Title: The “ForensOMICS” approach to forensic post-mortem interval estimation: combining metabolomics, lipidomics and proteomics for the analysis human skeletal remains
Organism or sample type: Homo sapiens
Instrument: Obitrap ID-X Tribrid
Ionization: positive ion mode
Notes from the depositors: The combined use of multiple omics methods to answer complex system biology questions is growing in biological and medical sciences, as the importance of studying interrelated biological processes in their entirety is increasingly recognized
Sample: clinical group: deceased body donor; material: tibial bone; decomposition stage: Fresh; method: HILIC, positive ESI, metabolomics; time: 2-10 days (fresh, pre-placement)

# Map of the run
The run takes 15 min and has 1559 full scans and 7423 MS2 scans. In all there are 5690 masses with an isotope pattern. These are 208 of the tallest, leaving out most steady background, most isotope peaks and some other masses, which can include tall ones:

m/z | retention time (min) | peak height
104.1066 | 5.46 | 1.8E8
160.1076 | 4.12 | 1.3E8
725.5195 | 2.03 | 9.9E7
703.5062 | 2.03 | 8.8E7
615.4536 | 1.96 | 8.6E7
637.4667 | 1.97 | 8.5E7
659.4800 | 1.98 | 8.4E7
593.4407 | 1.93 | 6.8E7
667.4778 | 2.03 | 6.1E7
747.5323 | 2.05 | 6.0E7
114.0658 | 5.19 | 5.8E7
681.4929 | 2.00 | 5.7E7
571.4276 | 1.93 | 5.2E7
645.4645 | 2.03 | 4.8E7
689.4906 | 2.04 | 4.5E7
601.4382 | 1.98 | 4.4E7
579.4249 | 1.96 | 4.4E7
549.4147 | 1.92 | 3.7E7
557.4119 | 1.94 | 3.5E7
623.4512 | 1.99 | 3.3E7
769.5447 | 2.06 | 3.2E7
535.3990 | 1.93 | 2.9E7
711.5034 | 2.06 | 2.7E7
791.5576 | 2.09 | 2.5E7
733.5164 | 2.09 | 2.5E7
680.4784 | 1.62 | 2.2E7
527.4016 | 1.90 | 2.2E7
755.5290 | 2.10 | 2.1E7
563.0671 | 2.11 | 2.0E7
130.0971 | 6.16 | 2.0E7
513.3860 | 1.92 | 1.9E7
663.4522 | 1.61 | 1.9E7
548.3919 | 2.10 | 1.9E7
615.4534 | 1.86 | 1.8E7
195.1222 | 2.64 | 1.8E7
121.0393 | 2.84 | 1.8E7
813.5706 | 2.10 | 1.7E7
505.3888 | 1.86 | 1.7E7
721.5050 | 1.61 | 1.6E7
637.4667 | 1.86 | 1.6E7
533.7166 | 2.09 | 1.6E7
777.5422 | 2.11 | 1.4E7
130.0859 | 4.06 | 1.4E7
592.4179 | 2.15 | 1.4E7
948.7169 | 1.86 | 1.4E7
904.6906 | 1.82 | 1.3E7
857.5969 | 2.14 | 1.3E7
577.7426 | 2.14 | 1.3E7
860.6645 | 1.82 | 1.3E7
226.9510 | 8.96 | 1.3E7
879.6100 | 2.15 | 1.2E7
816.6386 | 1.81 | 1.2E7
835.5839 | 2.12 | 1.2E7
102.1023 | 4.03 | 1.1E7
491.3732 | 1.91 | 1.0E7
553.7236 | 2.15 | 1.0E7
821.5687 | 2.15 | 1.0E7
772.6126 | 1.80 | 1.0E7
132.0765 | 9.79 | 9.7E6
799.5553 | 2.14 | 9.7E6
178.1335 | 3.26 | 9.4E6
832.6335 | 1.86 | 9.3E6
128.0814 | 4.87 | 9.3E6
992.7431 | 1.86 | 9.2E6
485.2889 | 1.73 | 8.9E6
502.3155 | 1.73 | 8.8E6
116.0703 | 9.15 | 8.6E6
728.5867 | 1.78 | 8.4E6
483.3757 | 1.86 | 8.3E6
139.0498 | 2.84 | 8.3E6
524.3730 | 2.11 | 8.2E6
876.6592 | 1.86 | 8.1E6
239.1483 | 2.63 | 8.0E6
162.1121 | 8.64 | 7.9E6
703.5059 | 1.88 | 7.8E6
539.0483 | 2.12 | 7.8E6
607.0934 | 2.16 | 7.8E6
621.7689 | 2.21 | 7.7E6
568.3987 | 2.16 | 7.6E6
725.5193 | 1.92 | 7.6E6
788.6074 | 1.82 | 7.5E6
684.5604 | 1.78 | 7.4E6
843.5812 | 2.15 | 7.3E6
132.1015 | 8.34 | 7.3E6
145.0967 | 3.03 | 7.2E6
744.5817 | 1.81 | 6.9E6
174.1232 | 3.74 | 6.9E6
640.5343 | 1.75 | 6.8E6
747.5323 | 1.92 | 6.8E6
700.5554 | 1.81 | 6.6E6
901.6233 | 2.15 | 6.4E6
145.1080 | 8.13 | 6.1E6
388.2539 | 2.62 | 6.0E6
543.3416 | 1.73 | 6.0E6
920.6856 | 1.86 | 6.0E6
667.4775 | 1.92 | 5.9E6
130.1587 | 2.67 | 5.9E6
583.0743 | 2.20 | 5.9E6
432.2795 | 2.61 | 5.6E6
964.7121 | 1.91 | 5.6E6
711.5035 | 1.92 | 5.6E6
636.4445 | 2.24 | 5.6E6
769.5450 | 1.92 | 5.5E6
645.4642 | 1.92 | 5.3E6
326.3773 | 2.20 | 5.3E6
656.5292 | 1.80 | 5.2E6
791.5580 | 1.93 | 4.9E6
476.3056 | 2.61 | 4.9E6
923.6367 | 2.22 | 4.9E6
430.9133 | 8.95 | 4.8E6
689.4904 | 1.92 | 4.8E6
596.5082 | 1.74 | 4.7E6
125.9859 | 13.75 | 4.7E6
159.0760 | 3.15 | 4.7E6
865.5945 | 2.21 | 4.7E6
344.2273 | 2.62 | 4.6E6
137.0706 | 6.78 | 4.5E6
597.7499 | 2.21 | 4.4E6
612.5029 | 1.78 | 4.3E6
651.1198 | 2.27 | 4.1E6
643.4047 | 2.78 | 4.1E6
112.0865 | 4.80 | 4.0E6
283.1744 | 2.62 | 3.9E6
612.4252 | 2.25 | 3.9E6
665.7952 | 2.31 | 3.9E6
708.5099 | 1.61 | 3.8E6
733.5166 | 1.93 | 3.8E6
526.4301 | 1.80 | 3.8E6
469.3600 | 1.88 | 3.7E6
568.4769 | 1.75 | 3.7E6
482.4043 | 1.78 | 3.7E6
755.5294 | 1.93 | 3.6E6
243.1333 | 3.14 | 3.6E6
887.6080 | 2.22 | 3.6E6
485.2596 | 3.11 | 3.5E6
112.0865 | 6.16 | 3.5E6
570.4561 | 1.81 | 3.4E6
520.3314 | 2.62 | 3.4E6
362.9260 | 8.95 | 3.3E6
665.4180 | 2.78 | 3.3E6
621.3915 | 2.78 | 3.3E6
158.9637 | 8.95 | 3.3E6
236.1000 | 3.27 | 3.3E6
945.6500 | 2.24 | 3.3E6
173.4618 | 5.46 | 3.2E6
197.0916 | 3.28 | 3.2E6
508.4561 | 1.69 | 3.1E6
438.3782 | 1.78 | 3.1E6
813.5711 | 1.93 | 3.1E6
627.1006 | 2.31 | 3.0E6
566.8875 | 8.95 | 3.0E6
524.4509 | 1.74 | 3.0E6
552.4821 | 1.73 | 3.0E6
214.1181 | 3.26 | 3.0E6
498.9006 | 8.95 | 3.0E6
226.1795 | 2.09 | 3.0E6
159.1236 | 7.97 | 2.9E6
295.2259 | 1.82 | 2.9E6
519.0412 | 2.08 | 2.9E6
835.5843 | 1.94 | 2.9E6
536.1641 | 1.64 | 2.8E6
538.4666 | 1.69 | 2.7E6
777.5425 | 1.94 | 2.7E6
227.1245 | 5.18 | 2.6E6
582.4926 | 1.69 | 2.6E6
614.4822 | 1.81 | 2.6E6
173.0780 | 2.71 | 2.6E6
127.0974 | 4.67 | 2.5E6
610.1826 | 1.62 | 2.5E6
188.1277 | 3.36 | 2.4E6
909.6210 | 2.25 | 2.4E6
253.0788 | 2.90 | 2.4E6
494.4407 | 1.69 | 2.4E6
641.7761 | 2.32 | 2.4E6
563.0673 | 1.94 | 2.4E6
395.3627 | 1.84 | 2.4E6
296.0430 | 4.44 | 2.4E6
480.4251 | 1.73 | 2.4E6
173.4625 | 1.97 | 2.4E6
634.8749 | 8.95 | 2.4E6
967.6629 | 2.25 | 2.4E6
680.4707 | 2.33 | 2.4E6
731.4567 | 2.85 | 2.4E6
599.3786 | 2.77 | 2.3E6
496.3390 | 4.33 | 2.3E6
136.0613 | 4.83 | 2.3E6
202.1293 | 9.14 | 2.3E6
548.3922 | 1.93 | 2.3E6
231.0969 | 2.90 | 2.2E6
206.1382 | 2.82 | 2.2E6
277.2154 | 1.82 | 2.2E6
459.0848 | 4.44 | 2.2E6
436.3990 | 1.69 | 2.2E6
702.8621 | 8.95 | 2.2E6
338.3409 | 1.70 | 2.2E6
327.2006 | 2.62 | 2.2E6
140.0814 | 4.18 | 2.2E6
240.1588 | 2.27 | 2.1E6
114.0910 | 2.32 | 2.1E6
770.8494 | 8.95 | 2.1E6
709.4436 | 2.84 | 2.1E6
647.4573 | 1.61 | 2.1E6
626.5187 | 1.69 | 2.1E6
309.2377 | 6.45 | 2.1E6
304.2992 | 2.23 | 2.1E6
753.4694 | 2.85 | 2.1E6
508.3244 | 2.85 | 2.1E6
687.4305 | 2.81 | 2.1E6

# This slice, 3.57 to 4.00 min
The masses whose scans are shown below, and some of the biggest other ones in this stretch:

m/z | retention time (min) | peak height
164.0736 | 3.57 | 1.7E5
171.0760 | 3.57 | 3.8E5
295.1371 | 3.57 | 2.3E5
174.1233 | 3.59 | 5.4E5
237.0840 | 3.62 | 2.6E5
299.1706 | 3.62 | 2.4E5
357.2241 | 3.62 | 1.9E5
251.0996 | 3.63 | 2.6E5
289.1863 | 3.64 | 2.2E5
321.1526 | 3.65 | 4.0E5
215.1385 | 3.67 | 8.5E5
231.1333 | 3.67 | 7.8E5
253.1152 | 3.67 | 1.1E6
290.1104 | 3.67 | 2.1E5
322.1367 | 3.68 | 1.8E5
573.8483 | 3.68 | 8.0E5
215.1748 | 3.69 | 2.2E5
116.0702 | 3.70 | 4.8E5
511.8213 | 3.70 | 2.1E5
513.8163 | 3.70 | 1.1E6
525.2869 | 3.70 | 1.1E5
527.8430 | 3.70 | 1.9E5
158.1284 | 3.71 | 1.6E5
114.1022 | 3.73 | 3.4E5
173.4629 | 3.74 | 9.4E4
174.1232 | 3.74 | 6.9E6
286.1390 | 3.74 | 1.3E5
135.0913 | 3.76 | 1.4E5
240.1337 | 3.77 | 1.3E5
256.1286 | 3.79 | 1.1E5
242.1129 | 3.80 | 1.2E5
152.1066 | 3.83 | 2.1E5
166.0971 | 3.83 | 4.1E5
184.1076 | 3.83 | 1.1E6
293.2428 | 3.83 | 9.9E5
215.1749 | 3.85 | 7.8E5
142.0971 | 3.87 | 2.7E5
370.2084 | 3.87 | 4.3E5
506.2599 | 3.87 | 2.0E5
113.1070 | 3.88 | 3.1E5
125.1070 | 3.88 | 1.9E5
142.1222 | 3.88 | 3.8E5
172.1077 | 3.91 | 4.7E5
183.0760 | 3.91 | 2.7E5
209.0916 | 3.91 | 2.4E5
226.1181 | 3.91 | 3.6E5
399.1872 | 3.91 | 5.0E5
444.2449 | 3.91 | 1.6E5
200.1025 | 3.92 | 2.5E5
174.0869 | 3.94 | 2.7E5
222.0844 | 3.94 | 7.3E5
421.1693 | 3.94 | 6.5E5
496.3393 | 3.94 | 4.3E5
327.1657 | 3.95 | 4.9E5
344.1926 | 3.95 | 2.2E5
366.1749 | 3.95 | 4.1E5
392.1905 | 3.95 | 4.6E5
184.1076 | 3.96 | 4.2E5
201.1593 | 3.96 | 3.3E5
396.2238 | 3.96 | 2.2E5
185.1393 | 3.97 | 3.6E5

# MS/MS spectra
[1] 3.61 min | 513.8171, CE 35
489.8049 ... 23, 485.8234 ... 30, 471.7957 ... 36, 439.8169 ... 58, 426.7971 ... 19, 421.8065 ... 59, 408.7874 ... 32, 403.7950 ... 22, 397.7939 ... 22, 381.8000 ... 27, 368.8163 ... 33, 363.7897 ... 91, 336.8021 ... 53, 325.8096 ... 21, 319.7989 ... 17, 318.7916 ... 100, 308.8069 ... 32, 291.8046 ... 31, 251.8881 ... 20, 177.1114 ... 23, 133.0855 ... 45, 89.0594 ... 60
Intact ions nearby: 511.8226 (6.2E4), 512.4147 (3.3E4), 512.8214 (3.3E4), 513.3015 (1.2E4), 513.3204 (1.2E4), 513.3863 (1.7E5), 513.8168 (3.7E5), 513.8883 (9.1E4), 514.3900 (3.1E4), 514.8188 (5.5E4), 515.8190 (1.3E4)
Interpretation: Likely inorganic or metal-containing ion. Estimated probability 0.80.

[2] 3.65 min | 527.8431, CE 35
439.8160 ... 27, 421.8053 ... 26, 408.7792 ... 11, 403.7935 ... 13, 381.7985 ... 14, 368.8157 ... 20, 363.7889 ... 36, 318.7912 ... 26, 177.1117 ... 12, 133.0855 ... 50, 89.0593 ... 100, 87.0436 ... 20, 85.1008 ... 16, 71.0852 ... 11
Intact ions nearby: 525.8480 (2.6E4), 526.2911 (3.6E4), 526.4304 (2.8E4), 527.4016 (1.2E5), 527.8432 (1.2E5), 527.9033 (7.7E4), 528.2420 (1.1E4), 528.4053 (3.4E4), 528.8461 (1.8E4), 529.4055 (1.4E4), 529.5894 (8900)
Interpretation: Not annotated. The spectrum may be mixed.

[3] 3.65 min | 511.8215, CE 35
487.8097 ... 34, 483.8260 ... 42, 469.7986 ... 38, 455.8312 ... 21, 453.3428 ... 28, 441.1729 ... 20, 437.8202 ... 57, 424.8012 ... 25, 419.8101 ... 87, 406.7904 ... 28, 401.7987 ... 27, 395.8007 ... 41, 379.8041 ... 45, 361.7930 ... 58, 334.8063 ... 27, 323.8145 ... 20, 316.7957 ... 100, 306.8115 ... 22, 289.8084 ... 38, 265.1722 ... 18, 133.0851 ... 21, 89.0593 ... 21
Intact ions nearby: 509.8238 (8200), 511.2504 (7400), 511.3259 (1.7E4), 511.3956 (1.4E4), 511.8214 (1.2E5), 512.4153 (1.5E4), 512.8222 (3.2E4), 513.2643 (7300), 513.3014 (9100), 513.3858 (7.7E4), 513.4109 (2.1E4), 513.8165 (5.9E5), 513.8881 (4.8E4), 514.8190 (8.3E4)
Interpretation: Likely inorganic or metal-containing ion. Estimated probability 0.65.

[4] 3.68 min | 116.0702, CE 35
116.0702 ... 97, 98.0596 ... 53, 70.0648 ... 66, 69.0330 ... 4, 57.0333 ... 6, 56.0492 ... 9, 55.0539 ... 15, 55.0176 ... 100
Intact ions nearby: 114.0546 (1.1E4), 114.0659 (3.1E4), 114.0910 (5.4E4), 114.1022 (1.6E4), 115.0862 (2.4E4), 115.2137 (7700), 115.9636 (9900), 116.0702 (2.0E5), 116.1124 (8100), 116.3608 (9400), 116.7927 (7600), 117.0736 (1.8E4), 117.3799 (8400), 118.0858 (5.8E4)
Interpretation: Likely formula C5H9NO2 ([M+H]+, ion C5H10NO2+). Estimated probability 0.94.
Ranked candidates for C5H9NO2 [M+H]+:
5-hydroxypiperidin-2-one, O=C1CCC(O)CN1 0.07
5-(hydroxymethyl)pyrrolidin-2-one, O=C1CCC(CO)N1 0.05
something else 0.88
Assigned peaks:
116.0702 C5H10NO2+ precursor
98.0596 C5H8NO+ (H2O lost)
70.0648 C4H8N+ (CH2O2 lost)
69.0330 C4H5O+ (CH5NO lost)
57.0333 C3H5O+ (C2H5NO lost)
56.0492 C3H6N+ (C2H4O2 lost)
55.0539 C4H7+ (CH3NO2 lost)
55.0176 C3H3O+ (C2H7NO lost)

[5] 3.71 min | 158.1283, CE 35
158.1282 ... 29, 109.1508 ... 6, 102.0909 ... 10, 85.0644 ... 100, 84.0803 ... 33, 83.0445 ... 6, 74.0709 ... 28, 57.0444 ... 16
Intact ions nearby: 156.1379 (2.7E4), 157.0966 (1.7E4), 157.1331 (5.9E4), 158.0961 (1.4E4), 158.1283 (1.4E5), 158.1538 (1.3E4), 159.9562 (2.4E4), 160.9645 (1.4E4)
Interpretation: Likely formula C7H15N3O ([M+H]+, ion C7H16N3O+). Estimated probability 0.98.
Assigned peaks:
158.1282 C7H16N3O+ precursor
102.0909 C5H12NO+ (C2H4N2 lost)
85.0644 C5H9O+ (C2H7N3 lost)
84.0803 C5H10N+ (C2H6N2O lost)
57.0444 C2H5N2+

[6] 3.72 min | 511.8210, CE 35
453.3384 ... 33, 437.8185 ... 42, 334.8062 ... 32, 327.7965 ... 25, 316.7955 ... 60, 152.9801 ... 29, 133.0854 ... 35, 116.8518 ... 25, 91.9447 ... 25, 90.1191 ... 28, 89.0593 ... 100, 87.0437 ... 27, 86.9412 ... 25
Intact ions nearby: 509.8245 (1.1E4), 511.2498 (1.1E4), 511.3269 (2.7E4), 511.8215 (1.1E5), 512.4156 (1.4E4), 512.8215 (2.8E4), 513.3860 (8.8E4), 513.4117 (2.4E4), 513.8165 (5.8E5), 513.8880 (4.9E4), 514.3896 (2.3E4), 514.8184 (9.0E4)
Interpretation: Unassigned.

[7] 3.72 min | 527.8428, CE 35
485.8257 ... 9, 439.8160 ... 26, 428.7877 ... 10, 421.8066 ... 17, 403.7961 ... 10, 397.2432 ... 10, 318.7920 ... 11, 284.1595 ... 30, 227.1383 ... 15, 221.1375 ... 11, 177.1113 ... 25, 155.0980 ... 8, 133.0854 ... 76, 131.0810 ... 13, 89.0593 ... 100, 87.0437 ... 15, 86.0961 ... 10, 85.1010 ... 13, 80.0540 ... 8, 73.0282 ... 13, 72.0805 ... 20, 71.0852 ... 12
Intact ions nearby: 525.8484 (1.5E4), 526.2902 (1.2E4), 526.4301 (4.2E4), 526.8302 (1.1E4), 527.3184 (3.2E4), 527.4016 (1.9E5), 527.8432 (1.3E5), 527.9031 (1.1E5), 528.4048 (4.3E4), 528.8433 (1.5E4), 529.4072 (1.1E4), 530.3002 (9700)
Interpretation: Unknown. The spectrum may be mixed.

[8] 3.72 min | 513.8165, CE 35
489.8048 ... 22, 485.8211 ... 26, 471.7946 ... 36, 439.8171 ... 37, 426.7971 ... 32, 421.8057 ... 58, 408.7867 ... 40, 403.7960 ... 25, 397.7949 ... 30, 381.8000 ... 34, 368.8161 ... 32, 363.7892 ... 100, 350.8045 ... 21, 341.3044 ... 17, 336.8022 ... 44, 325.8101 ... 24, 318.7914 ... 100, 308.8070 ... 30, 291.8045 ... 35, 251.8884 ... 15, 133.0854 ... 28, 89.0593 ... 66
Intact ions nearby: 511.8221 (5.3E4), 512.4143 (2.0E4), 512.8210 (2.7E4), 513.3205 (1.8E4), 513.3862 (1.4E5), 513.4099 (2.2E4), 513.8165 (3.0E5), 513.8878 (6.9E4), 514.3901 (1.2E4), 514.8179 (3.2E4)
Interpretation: Likely inorganic or metal-containing ion. Estimated probability 0.80.

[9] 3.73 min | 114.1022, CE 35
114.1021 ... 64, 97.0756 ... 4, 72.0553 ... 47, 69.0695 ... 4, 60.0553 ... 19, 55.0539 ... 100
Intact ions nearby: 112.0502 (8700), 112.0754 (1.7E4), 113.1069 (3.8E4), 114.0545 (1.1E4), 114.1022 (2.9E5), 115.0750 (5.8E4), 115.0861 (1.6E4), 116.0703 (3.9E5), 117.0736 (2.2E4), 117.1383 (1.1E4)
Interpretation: Likely formula C5H11N3 ([M+H]+, ion C5H12N3+). Estimated probability 0.99. Likely class: Organonitrogen compounds.
Ranked candidates for C5H11N3 [M+H]+:
2-but-3-enylguanidine, C=CCCN=C(N)N 0.34
2-(cyclopropylmethyl)guanidine, NC(N)=NCC1CC1 0.05
something else 0.61
Assigned peaks:
114.1021 C5H12N3+ precursor
97.0756 C5H9N2+ (NH3 lost)
55.0539 C4H7+ (CH5N3 lost)

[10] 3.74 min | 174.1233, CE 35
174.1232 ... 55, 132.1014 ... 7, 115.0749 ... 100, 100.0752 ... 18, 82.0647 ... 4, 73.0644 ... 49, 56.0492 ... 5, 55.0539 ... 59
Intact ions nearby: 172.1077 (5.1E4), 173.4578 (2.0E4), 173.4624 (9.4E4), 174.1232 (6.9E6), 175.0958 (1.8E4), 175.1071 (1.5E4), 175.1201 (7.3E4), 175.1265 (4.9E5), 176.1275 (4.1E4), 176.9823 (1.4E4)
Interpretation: Likely formula C7H15N3O2 ([M+H]+, ion C7H16N3O2+). Estimated probability 0.99.
Assigned peaks:
174.1232 C7H16N3O2+ precursor
132.1014 C6H14NO2+ (CH2N2 lost)
115.0749 C6H11O2+ (CH5N3 lost)
100.0752 C5H10NO+ (C2H6N2O lost)
82.0647 C5H8N+ (C2H8N2O2 lost)
73.0644 C4H9O+
56.0492 C3H6N+
55.0539 C4H7+

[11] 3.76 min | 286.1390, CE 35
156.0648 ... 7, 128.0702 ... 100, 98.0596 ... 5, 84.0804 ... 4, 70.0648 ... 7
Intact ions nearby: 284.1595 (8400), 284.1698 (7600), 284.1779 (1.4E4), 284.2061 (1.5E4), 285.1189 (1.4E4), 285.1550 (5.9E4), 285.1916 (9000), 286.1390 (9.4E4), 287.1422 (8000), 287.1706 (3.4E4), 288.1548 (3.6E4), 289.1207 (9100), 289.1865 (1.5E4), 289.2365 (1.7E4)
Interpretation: Likely formula C12H19N3O5 ([M+H]+, ion C12H20N3O5+). Estimated probability 0.78. Likely class: Carboxylic acids and derivatives.
Assigned peaks:
156.0648 C7H10NO3+
128.0702 C6H10NO2+
98.0596 C5H8NO+
84.0804 C5H10N+
70.0648 C4H8N+

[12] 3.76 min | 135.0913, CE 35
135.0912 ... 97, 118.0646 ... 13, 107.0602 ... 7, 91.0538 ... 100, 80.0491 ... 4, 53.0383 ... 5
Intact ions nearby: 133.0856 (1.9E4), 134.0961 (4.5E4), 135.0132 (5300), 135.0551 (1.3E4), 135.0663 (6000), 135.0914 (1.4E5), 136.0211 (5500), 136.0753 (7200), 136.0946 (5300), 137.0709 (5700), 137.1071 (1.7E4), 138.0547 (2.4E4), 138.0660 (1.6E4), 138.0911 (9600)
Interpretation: Likely formula C8H10N2 ([M+H]+, ion C8H11N2+). Estimated probability 0.97. Likely class: Benzene and substituted derivatives.
Ranked candidates for C8H10N2 [M+H]+:
Benzeneethanimidamide, N=C(N)Cc1ccccc1 0.46
something else 0.54
Assigned peaks:
135.0912 C8H11N2+ precursor
118.0646 C8H8N+ (NH3 lost)
107.0602 C6H7N2+ (C2H4 lost)
91.0538 C7H7+ (CH4N2 lost)
80.0491 C5H6N+ (C3H5N lost)
53.0383 C4H5+ (C4H6N2 lost)

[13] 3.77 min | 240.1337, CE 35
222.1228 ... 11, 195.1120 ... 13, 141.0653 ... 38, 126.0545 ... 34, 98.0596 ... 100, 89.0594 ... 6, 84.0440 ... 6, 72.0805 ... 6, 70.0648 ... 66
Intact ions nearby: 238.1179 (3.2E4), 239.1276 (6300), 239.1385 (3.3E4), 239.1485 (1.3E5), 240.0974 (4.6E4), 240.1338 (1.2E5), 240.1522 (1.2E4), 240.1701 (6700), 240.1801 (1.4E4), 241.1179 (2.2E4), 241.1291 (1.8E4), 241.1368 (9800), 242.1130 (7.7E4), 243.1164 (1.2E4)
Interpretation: Likely formula C11H17N3O3 ([M+H]+, ion C11H18N3O3+). Estimated probability 0.95. Likely class: Carboxylic acids and derivatives.
Ranked candidates for C11H17N3O3 [M+H]+:
NC(=O)C1CCCN1C(=O)C1CCCN1C=O 0.36
O=CN1CCCC1C(=O)NC(=O)C1CCCN1 (in silico) 0.03
something else 0.61
Assigned peaks:
222.1228 C11H16N3O2+ (H2O lost)
195.1120 C10H15N2O2+ (CH3NO lost)
141.0653 C6H9N2O2+ (C5H9NO lost)
126.0545 C6H8NO2+
98.0596 C5H8NO+
84.0440 C4H6NO+
72.0805 C4H10N+
70.0648 C4H8N+

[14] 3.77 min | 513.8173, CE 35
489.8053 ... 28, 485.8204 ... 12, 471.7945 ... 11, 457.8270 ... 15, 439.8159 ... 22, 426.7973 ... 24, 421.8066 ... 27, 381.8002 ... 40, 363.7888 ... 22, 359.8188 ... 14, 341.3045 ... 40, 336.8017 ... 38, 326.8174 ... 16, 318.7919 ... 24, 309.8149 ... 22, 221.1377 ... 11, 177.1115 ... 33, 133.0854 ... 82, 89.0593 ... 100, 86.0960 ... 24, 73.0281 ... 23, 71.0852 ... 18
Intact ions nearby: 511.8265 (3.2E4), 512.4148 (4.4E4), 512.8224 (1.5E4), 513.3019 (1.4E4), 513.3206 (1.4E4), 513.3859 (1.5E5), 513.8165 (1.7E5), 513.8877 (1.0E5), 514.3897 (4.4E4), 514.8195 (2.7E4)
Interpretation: Likely inorganic or metal-containing ion. Estimated probability 0.80. The spectrum may be mixed.

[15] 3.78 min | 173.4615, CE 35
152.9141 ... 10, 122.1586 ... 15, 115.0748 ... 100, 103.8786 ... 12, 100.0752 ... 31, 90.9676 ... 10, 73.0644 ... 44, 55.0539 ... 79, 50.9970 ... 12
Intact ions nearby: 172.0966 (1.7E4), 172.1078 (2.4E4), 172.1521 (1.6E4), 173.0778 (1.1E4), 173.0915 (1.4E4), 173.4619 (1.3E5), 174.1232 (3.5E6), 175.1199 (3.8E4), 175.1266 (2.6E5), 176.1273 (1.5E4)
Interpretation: Unassigned.

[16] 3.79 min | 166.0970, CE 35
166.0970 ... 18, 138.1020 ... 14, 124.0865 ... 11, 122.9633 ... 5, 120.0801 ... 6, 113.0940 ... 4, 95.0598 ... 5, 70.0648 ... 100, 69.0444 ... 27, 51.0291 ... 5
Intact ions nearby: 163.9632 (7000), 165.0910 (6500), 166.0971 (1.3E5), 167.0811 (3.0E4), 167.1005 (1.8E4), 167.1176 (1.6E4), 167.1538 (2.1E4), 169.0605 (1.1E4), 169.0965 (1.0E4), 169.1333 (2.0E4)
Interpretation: The ion is C8H12N3O+. Estimated probability 0.99.
Assigned peaks:
166.0970 C8H12N3O+ precursor
138.1020 C7H12N3+ (CO lost)
124.0865 C6H10N3+ (C2H2O lost)
95.0598 C5H7N2+ (C3H5NO lost)
70.0648 C4H8N+ (C4H4N2O lost)
69.0444 C3H5N2+ (C5H7NO lost)

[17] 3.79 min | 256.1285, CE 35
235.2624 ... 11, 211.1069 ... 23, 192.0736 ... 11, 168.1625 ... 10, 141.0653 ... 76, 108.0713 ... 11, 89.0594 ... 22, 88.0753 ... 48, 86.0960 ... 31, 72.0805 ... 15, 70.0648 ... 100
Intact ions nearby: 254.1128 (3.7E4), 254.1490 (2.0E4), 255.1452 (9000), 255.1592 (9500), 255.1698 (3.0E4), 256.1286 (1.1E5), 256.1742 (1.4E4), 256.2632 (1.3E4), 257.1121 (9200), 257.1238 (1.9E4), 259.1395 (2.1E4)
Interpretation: Likely formula C11H17N3O4 ([M+H]+, ion C11H18N3O4+). Estimated probability 0.88.
Assigned peaks:
211.1069 C10H15N2O3+ (CH3NO lost)
141.0653 C6H9N2O2+
89.0594 C4H9O2+
88.0753 C4H10NO+
86.0960 C5H12N+
72.0805 C4H10N+
70.0648 C4H8N+

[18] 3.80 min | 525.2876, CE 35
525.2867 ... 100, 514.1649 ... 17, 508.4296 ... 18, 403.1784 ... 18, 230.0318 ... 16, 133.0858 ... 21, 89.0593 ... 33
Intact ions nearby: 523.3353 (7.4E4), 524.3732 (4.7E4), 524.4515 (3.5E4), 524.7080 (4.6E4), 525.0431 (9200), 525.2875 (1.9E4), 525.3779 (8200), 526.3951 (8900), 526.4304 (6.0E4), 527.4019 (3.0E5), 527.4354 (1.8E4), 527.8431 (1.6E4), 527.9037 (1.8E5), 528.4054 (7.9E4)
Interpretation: [M+Na]+ of C22H46O12; a weak lead is undecaethylene glycol, OCCOCCOCCOCCOCCOCCOCCOCCOCCOCCOCCO or something close to it. Estimated probability 0.63. The spectrum may be mixed.
Ranked candidates for C22H46O12 [M+Na]+:
undecaethylene glycol, OCCOCCOCCOCCOCCOCCOCCOCCOCCOCCOCCO 0.49
something else 0.51
Assigned peaks:
525.2867 C22H46NaO12+ precursor
403.1784 C15H31O12+
133.0858 C6H13O3+
89.0593 C4H9O2+

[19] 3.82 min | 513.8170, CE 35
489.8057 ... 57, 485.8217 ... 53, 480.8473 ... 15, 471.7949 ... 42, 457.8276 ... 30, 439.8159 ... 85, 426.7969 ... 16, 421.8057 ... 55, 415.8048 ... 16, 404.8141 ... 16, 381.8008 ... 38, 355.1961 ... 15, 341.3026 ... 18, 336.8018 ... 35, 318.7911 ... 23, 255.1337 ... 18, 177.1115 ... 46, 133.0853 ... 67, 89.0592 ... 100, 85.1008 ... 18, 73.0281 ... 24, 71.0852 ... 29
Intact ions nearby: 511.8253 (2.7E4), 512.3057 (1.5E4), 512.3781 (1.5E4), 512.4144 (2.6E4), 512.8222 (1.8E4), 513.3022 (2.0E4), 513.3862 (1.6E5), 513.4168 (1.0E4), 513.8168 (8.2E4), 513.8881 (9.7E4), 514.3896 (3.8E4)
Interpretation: Likely inorganic or metal-containing ion. Estimated probability 0.80. The spectrum may be mixed.

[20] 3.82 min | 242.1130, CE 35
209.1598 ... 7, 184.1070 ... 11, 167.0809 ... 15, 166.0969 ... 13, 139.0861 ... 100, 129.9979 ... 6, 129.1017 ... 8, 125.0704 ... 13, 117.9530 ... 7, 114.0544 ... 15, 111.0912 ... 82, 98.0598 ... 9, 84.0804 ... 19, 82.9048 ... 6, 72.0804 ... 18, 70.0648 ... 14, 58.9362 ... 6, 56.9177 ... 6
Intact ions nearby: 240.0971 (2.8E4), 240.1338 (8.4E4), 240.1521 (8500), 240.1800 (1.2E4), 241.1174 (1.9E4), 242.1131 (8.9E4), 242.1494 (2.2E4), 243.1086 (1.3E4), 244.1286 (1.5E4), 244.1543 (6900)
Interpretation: Likely formula C10H15N3O4 ([M+H]+, ion C10H16N3O4+). Estimated probability 0.73. Likely class: Carboxylic acids and derivatives.
Assigned peaks:
184.1070 C8H14N3O2+ (C2H2O2 lost)
167.0809 C8H11N2O2+ (C2H5NO2 lost)
166.0969 C8H12N3O+ (C2H4O3 lost)
139.0861 C7H11N2O+
129.1017 C6H13N2O+
125.0704 C6H9N2O+
114.0544 C5H8NO2+
111.0912 C6H11N2+
98.0598 C5H8NO+
84.0804 C5H10N+
72.0804 C4H10N+
70.0648 C4H8N+

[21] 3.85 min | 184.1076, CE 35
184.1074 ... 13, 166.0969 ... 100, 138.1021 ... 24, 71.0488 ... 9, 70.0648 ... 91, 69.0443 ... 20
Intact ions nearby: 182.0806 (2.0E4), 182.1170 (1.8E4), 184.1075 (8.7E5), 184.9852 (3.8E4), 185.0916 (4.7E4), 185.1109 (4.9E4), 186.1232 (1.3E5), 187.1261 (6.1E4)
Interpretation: The ion is C8H14N3O2+. Estimated probability 0.99.
Assigned peaks:
184.1074 C8H14N3O2+ precursor
166.0969 C8H12N3O+ (H2O lost)
138.1021 C7H12N3+ (CH2O2 lost)
71.0488 C4H7O+
70.0648 C4H8N+
69.0443 C3H5N2+

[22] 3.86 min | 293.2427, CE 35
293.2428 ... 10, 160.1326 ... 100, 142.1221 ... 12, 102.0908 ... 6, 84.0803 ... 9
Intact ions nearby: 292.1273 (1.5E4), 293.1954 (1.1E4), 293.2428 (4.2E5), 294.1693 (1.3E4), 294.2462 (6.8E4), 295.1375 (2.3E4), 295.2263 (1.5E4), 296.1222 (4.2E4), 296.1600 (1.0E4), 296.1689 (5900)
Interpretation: Putatively Edetol (C14H32N2O4, [M+H]+): CC(O)CN(CCN(CC(C)O)CC(C)O)CC(C)O. Class: Organonitrogen compounds.
Assigned peaks:
293.2428 C14H33N2O4+ precursor
160.1326 C8H18NO2+ (*CCN(CC(C)O)CC(C)O)
142.1221 C8H16NO+
102.0908 C5H12NO+
84.0803 C5H10N+

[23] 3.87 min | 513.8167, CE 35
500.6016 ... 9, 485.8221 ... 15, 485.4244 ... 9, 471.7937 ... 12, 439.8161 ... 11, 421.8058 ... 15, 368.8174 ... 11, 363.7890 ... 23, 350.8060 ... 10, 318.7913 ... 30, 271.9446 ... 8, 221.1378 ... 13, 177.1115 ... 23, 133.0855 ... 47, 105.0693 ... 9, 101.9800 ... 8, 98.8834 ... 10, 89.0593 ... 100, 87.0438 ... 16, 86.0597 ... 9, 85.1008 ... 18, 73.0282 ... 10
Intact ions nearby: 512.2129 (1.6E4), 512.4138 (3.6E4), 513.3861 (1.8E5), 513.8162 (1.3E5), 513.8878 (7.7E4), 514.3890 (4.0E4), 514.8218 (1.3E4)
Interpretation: Likely inorganic or metal-containing ion. Estimated probability 0.80. The spectrum may be mixed.

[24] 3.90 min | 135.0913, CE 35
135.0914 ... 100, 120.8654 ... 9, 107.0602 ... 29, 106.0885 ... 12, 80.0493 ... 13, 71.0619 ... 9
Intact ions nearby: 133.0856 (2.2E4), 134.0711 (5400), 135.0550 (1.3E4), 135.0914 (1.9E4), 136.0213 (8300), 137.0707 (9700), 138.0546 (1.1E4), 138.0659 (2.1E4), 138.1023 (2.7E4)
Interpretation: Likely formula C8H10N2 ([M+H]+, ion C8H11N2+). Estimated probability 0.82.
Assigned peaks:
135.0914 C8H11N2+ precursor
107.0602 C6H7N2+ (C2H4 lost)
80.0493 C5H6N+ (C3H5N lost)

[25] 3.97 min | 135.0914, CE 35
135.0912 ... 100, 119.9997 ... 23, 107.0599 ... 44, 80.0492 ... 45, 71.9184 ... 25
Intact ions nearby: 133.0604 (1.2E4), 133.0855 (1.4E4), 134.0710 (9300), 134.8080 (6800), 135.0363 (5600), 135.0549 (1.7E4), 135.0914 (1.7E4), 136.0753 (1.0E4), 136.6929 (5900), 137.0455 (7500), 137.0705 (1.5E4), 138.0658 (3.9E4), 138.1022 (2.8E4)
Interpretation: Likely formula C8H10N2 ([M+H]+, ion C8H11N2+). Estimated probability 0.86. The spectrum may be mixed.
Ranked candidates:
6,7-Dihydro-5-methyl-5H-cyclopenta[b]pyrazine, CC1CCc2nccnc21 as [M+H]+ 0.34
6-ethenyl-1-ethylpyrimidin-1-ium, C=Cc1ccnc[n+]1CC as [M]+ 0.04
something else 0.62
Assigned peaks:
135.0912 C8H11N2+ precursor
107.0599 C6H7N2+ (C2H4 lost)
80.0492 C5H6N+ (C3H5N lost)

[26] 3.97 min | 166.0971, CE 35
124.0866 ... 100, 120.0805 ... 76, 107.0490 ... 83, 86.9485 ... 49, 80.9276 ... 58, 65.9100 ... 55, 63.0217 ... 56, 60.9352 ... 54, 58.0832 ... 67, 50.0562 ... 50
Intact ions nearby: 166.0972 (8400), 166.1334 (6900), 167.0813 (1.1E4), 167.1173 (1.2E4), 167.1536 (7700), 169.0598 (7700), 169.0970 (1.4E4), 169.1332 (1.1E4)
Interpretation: Comes out with scan 21, whose fragments include this mass, so it may be a piece formed before the scan. From this scan alone: Ion formula probably C8H12N3O+.

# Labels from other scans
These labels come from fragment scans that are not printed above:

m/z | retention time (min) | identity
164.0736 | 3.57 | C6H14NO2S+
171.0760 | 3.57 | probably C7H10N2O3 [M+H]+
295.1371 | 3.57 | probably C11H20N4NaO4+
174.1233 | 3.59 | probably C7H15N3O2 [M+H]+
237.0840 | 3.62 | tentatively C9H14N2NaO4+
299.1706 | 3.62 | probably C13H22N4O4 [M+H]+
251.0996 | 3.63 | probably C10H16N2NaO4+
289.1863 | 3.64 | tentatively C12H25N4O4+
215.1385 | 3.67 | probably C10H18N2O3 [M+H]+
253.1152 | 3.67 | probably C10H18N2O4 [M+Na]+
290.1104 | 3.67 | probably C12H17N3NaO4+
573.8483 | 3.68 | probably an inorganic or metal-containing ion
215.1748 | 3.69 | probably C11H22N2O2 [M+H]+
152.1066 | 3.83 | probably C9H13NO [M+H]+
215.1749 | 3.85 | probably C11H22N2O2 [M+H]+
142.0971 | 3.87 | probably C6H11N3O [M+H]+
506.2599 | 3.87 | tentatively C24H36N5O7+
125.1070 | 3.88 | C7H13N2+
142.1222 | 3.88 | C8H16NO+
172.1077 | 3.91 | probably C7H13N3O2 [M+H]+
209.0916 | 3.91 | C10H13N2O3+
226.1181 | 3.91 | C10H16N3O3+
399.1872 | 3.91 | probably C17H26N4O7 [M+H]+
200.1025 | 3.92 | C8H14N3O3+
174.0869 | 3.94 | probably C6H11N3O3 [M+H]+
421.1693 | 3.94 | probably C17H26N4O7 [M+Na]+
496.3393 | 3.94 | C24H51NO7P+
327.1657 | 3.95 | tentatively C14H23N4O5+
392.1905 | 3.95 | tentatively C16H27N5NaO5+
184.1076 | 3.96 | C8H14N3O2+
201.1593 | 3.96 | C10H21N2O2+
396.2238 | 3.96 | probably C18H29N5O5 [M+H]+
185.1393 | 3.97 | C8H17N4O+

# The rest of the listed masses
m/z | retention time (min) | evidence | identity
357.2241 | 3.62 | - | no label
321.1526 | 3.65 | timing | probably [M+Na]+ of the molecule that gives 299.1706 (C13H22N4O4)
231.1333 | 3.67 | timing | probably [M+H]+ of the molecule that gives 253.1152 (C10H18N2O4)
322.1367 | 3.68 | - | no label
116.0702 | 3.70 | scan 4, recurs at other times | probably C5H9NO2 [M+H]+ (perhaps background, or a peak's tail)
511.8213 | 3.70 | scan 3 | probably an inorganic or metal-containing ion
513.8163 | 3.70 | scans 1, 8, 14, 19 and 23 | probably an inorganic or metal-containing ion
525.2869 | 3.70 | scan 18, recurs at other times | tentatively undecaethylene glycol or an isomer, C22H46O12 [M+Na]+ (the spectrum may be mixed), usually a lab contaminant (perhaps background, or a peak's tail)
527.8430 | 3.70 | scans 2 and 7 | no label
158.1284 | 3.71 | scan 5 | probably C7H15N3O [M+H]+
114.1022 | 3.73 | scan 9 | probably C5H11N3 [M+H]+
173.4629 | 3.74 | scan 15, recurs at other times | no label (perhaps background, or a peak's tail)
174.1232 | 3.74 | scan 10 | probably C7H15N3O2 [M+H]+
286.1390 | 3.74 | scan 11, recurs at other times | probably C12H19N3O5 [M+H]+ (perhaps background, or a peak's tail)
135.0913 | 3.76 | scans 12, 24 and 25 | probably C8H10N2 [M+H]+
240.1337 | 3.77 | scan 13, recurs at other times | probably C11H17N3O3 [M+H]+ (perhaps background, or a peak's tail)
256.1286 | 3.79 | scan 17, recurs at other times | probably C11H17N3O4 [M+H]+ (perhaps background, or a peak's tail)
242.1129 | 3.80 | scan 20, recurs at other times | probably C10H15N3O4 [M+H]+ (perhaps background, or a peak's tail)
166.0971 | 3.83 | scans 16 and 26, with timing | C8H12N3O+, probably an in-source fragment of the molecule that gives 184.1076 (C8H14N3O2+)
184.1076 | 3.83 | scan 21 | C8H14N3O2+
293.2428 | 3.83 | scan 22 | putatively Edetol, C14H32N2O4 [M+H]+, usually a lab contaminant
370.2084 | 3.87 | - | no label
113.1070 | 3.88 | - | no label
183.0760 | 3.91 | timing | probably [M+H-NH3]+ of the molecule that gives 200.1025 (C8H13N3O3)
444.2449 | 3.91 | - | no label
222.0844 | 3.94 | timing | probably [M+Na]+ of the molecule that gives 200.1025 (C8H13N3O3)
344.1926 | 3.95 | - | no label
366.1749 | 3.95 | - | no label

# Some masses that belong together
- At 3.62 min, 2 masses probably come from one molecule, C13H22N4O4: 299.1706 [M+H]+ and 321.1526 [M+Na]+.
- At 3.67 min, 2 masses probably come from one molecule, C10H18N2O4: 253.1152 [M+Na]+ and 231.1333 [M+H]+.
- At 3.92 min, 3 masses probably come from one molecule, C8H13N3O3: 200.1025 [M+H]+, 222.0844 [M+Na]+ and 183.0760 [M+H-NH3]+.